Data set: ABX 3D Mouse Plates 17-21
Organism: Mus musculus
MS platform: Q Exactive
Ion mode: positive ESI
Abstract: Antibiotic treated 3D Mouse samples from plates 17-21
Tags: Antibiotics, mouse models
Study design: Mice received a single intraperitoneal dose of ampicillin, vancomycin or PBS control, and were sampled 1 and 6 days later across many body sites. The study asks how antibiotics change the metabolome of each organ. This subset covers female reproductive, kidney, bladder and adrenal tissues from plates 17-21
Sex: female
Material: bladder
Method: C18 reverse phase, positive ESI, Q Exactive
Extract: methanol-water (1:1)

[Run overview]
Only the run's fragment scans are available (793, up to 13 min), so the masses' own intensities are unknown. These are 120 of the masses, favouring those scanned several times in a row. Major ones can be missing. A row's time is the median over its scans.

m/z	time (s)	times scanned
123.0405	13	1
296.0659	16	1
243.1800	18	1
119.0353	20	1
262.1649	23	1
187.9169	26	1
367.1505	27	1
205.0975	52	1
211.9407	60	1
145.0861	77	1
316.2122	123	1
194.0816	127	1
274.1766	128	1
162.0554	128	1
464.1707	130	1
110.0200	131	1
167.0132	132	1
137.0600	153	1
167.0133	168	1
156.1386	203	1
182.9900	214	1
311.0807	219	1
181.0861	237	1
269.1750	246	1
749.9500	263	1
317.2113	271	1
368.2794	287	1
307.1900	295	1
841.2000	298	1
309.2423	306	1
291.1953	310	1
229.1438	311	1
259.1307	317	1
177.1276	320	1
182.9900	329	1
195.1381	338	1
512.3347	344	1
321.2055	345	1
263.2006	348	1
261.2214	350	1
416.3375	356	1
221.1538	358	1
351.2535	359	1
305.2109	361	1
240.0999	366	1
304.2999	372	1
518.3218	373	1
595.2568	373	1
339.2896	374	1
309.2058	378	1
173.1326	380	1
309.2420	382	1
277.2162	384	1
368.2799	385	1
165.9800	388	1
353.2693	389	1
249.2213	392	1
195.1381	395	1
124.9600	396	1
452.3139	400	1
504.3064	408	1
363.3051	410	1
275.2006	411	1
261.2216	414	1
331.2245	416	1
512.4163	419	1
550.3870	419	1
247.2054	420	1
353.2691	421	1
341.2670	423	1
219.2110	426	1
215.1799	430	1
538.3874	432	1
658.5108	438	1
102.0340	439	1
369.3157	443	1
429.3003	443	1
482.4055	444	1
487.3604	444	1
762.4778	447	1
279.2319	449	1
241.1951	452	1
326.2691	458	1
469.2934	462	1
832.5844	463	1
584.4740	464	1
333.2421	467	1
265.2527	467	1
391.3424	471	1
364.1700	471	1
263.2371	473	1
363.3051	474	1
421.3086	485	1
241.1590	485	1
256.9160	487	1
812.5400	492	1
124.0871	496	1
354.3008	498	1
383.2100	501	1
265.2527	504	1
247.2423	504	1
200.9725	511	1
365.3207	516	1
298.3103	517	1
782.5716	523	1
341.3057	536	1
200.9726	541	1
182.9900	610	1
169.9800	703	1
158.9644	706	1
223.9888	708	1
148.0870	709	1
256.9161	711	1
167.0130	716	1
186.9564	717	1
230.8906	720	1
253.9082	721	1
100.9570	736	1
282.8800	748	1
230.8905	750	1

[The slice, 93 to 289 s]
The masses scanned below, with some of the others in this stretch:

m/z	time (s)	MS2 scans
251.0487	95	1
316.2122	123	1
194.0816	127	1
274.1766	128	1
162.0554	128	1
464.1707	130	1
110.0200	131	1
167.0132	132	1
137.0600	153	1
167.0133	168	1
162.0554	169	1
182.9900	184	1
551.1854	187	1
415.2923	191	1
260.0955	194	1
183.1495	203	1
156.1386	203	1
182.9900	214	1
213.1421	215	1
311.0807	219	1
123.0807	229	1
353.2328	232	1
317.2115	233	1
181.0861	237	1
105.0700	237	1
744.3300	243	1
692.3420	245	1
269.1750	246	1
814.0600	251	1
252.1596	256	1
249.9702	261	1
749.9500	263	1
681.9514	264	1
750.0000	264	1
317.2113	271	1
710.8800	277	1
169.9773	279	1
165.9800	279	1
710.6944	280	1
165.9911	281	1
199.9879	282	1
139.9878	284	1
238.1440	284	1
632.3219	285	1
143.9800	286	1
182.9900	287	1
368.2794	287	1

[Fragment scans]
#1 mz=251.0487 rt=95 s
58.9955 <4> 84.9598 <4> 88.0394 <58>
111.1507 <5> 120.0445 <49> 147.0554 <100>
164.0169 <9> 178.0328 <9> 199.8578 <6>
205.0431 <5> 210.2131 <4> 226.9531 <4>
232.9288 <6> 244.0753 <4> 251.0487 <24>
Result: Likely formula C11H10N2O3S ([M+H]+, ion C11H11N2O3S+).
Peak formulas, by exact mass:
  88.0394 = C3H6NO2+
  120.0445 = C7H6NO+
  147.0554 = C8H7N2O+
  164.0169 = C8H6NOS+ (loss of C3H5NO2)
  178.0328 = C9H8NOS+ (loss of C2H3NO2)
  205.0431 = C10H9N2OS+ (loss of CH2O2)
  251.0487 = precursor
Ranked candidates for C11H10N2O3S [M+H]+:
  O=C(O)C1CSC2(N1)C(=O)Nc1ccccc12, p=26%
  O=C(O)C1CSC2Nc3ccccc3C(=O)N21 (in silico), p=9%
  something else, p=65%

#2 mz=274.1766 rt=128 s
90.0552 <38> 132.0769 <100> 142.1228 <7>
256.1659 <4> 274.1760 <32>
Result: Best formula C12H23N3O4 as [M+H]+; not identified further.
Peak formulas, by exact mass:
  90.0552 = C3H8NO2+
  132.0769 = C4H10N3O2+
  142.1228 = C8H16NO+
  274.1760 = precursor

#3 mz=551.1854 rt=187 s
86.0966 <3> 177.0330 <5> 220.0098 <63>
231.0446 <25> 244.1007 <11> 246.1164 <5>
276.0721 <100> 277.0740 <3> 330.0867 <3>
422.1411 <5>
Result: Candidate ion formulas, none certain: C29H31N2O7S+ 0.14.

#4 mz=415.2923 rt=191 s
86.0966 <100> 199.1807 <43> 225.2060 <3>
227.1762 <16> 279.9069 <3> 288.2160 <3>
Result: Likely formula C20H38N4O5 ([M+H]+, ion C20H39N4O5+). Likely class: Polypeptides.
Peak formulas, by exact mass:
  86.0966 = C5H12N+
  199.1807 = C11H23N2O+
  227.1762 = C12H23N2O2+

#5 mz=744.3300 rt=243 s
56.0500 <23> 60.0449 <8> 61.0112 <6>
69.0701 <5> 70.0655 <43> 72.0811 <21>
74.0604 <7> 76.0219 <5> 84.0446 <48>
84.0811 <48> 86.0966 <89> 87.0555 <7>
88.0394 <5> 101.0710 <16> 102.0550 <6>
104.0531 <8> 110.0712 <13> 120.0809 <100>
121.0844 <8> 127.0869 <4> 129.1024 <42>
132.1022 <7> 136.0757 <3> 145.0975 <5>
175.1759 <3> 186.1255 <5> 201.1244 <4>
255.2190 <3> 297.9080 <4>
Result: Low-mass fragments fit 132.1022 C6H14NO2+, 129.1024 C6H13N2O+, 120.0809 C8H10N+, 110.0712 C5H8N3+, 102.0550 C4H8NO2+, 101.0710 C4H9N2O+, 87.0555 C3H7N2O+, 86.0966 C5H12N+, 84.0811 C5H10N+, 84.0446 C4H6NO+, 74.0604 C3H8NO+, 72.0811 C4H10N+, 70.0655 C4H8N+, 60.0449 C2H6NO+, 56.0500 C3H6N+.

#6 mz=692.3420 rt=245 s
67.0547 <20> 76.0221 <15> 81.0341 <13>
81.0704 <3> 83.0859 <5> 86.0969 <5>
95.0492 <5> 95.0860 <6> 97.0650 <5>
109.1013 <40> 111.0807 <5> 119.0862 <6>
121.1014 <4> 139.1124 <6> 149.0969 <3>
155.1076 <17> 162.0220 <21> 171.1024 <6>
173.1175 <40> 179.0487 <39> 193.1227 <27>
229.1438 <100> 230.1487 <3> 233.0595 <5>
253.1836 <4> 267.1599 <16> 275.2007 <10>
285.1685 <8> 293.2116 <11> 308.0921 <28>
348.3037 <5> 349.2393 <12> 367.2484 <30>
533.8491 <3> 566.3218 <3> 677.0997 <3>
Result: Low-mass fragments fit 173.1175 C9H17O3+, 139.1124 C9H15O+, 119.0862 C9H11+, 111.0807 C7H11O+, 109.1013 C8H13+, 97.0650 C6H9O+, 95.0860 C7H11+, 83.0859 C6H11+, 81.0341 C5H5O+, 67.0547 C5H7+.

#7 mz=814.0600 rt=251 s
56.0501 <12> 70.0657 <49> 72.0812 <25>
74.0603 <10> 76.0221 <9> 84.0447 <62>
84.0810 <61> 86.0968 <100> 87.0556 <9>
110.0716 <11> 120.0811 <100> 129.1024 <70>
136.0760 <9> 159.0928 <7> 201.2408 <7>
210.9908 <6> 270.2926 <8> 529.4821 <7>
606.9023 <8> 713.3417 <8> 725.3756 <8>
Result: Low-mass fragments fit 136.0760 C8H10NO+, 129.1024 C6H13N2O+, 120.0811 C8H10N+, 110.0716 C5H8N3+, 87.0556 C3H7N2O+, 86.0968 C5H12N+, 84.0810 C5H10N+, 84.0447 C4H6NO+, 74.0603 C3H8NO+, 72.0812 C4H10N+, 70.0657 C4H8N+.

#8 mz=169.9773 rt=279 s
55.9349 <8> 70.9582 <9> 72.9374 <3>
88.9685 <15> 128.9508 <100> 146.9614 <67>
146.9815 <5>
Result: Reads as inorganic or metal-containing ion.

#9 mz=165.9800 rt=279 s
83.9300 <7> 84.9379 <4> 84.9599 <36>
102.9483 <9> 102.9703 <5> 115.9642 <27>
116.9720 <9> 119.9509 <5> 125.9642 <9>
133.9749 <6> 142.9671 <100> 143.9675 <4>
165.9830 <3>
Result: Reads as inorganic or metal-containing ion.

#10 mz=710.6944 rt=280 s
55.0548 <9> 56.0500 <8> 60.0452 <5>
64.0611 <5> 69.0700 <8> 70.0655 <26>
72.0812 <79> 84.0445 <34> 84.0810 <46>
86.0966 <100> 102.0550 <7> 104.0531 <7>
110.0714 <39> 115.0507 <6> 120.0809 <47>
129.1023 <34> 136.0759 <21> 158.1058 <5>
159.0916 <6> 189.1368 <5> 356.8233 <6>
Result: Candidate ion formulas, none certain: C45H93NO2P+ 0.27. Low-mass fragments fit 159.0916 C10H11N2+, 136.0759 C8H10NO+, 129.1023 C6H13N2O+, 120.0809 C8H10N+, 115.0507 C4H7N2O2+, 110.0714 C5H8N3+, 102.0550 C4H8NO2+, 86.0966 C5H12N+, 84.0810 C5H10N+, 84.0445 C4H6NO+, 72.0812 C4H10N+, 70.0655 C4H8N+, 69.0700 C5H9+, 56.0500 C3H6N+, 55.0548 C4H7+.

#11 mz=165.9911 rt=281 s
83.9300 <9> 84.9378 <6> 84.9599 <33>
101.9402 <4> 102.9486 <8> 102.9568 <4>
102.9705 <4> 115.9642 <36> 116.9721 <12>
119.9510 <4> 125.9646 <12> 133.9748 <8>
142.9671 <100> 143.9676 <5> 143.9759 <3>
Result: Reads as inorganic or metal-containing ion.

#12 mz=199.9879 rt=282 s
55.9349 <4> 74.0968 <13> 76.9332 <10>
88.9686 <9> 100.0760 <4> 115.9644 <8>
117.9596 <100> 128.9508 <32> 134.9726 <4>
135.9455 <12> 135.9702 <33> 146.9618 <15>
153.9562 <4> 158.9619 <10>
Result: Reads as inorganic or metal-containing ion.

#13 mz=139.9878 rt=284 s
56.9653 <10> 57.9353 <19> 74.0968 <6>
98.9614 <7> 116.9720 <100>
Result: Reads as inorganic or metal-containing ion. A better scan would help confirm this.

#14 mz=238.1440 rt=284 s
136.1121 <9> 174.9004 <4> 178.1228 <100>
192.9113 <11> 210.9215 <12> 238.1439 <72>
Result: Likely formula C13H19NO3 ([M+H]+, ion C13H20NO3+).
Peak formulas, by exact mass:
  136.1121 = C9H14N+
  178.1228 = C11H16NO+ (loss of C2H4O2)
  238.1439 = precursor

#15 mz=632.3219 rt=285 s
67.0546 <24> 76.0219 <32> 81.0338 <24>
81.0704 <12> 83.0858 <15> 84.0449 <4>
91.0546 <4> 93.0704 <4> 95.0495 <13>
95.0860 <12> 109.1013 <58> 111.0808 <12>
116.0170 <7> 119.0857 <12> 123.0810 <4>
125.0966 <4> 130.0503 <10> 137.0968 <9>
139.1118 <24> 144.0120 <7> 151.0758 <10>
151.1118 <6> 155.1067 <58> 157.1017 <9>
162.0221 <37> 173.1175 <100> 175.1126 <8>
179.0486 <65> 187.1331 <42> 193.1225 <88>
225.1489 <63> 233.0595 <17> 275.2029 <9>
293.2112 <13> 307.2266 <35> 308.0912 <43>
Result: Best ion formula, uncertain: C29H50N3O10S+.
Peak formulas, by exact mass:
  67.0546 = C5H7+
  76.0219 = C2H6NS+
  81.0338 = C5H5O+
  81.0704 = C6H9+
  83.0858 = C6H11+
  84.0449 = C4H6NO+
  91.0546 = C7H7+
  93.0704 = C7H9+
  95.0495 = C6H7O+
  95.0860 = C7H11+
  109.1013 = C8H13+
  111.0808 = C7H11O+
  116.0170 = C4H6NOS+
  119.0857 = C9H11+
  130.0503 = C5H8NO3+
  137.0968 = C9H13O+
  139.1118 = C9H15O+
  144.0120 = C5H6NO2S+
  151.0758 = C9H11O2+
  151.1118 = C10H15O+
  155.1067 = C9H15O2+
  157.1017 = C12H13+
  162.0221 = C5H8NO3S+
  173.1175 = C9H17O3+
  175.1126 = C12H15O+
  187.1331 = C10H19O3+
  193.1225 = C12H17O2+
  225.1489 = C13H21O3+
  293.2112 = C18H29O3+
  307.2266 = C19H31O3+

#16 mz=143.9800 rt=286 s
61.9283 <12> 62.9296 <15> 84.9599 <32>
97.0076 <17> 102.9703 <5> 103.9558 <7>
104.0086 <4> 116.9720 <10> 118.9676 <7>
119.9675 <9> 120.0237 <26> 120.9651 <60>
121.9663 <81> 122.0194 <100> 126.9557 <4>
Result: Reads as inorganic or metal-containing ion.

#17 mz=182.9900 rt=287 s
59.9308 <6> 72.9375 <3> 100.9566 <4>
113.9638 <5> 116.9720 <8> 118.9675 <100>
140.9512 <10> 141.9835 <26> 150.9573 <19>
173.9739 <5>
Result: Reads as inorganic or metal-containing ion.

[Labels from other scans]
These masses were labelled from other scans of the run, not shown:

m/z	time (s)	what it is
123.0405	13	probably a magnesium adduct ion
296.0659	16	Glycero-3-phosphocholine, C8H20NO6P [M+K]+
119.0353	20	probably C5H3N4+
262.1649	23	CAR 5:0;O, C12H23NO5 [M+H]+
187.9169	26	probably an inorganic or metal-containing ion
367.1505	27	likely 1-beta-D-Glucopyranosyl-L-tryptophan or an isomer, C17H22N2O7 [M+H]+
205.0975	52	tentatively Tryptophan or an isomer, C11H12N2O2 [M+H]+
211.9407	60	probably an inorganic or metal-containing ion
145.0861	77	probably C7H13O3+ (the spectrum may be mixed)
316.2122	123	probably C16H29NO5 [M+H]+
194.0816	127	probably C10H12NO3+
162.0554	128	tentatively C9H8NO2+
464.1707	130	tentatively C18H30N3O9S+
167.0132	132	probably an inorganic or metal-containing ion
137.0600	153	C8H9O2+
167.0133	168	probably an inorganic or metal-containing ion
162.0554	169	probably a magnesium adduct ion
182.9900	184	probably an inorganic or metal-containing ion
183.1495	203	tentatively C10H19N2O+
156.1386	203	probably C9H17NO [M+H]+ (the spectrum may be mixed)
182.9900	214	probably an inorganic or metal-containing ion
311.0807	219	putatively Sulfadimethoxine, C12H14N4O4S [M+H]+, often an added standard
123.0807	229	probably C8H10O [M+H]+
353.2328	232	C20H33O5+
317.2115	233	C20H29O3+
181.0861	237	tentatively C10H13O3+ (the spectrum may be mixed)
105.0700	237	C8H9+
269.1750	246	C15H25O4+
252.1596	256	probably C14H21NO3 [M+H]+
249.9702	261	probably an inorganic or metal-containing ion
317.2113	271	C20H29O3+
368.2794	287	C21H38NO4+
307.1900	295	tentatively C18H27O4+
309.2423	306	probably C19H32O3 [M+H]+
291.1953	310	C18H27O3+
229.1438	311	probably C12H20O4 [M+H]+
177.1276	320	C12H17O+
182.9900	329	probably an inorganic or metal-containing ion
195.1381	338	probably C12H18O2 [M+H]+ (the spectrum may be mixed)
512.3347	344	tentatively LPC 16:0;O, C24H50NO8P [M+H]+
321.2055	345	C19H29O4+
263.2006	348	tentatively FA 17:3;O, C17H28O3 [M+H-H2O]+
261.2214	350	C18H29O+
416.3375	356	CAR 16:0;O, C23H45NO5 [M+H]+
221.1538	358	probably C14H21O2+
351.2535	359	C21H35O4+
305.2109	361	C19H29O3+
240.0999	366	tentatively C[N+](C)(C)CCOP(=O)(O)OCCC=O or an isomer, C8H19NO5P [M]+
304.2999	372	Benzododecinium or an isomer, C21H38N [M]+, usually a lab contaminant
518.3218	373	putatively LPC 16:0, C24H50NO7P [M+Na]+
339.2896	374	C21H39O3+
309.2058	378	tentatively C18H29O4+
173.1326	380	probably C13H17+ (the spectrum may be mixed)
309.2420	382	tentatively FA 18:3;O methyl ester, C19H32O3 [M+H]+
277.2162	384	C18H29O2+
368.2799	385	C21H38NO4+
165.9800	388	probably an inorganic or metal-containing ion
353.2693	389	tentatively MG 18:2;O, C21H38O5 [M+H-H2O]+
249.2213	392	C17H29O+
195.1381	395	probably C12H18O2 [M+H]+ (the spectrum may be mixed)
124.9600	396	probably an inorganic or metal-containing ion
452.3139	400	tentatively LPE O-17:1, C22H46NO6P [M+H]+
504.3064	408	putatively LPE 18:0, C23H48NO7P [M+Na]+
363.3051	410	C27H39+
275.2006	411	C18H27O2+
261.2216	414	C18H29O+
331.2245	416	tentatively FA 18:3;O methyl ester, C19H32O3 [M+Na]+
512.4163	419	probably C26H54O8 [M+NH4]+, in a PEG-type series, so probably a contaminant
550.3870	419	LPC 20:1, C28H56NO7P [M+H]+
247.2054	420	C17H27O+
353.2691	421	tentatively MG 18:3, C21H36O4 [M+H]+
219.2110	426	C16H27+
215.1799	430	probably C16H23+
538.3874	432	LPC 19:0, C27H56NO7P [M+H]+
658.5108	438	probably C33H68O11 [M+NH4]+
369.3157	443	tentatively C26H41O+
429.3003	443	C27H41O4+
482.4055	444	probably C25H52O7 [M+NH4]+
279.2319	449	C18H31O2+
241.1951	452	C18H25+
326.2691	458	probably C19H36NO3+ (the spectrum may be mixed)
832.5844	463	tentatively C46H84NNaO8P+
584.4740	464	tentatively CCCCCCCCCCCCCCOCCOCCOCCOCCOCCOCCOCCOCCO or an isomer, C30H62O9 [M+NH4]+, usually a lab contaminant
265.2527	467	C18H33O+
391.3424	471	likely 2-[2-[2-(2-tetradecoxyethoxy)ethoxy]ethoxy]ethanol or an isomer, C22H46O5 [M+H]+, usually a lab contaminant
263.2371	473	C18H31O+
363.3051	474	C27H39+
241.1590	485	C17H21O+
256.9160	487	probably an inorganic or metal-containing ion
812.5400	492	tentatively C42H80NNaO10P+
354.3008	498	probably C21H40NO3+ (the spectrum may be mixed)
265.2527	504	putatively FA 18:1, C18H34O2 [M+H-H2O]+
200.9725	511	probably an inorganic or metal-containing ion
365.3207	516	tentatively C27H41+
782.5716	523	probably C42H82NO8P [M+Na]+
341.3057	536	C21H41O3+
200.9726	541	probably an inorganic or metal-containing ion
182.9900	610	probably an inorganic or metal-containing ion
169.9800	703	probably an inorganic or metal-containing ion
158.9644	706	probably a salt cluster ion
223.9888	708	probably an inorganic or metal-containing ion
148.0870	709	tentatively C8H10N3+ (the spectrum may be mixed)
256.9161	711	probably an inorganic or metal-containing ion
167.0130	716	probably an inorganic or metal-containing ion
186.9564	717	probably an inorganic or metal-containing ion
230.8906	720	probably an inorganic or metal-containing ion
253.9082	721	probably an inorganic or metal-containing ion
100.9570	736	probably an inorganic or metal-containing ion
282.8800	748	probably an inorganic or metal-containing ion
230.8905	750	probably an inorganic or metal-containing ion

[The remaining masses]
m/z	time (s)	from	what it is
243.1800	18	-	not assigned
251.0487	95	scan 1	probably C11H10N2O3S [M+H]+
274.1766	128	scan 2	probably C12H23N3O4 [M+H]+
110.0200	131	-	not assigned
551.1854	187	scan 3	not assigned
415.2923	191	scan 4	probably C20H38N4O5 [M+H]+
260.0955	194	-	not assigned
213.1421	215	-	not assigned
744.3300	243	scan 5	not assigned
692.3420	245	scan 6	not assigned
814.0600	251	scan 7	not assigned
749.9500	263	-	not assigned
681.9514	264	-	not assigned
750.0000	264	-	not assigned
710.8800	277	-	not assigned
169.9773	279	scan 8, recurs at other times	probably an inorganic or metal-containing ion (perhaps background, or a peak's tail)
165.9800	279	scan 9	probably an inorganic or metal-containing ion
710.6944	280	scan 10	not assigned
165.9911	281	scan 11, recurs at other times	probably an inorganic or metal-containing ion (perhaps background, or a peak's tail)
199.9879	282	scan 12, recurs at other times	probably an inorganic or metal-containing ion (perhaps background, or a peak's tail)
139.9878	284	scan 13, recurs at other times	probably an inorganic or metal-containing ion (perhaps background, or a peak's tail)
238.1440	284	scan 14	probably C13H19NO3 [M+H]+
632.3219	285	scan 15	tentatively C29H50N3O10S+
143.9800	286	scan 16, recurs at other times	probably an inorganic or metal-containing ion (perhaps background, or a peak's tail)
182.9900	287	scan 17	probably an inorganic or metal-containing ion
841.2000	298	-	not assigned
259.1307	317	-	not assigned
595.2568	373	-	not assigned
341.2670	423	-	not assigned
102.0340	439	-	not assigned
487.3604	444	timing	probably [M+Na]+ of the molecule that gives 482.4055 (C25H52O7)
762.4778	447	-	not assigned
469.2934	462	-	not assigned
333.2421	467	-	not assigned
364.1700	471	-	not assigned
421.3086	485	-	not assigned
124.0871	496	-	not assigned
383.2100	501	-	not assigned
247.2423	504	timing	probably [M+H-2H2O]+ of the molecule that gives 265.2527 (putatively FA 18:1)
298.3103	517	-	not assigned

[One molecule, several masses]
- At 444 s, 2 masses probably come from one molecule, C25H52O7: 482.4055 [M+NH4]+ and 487.3604 [M+Na]+.
- At 504 s, 2 masses probably come from one molecule, putatively FA 18:1 (C18H34O2): 265.2527 [M+H-H2O]+ and 247.2423 [M+H-2H2O]+.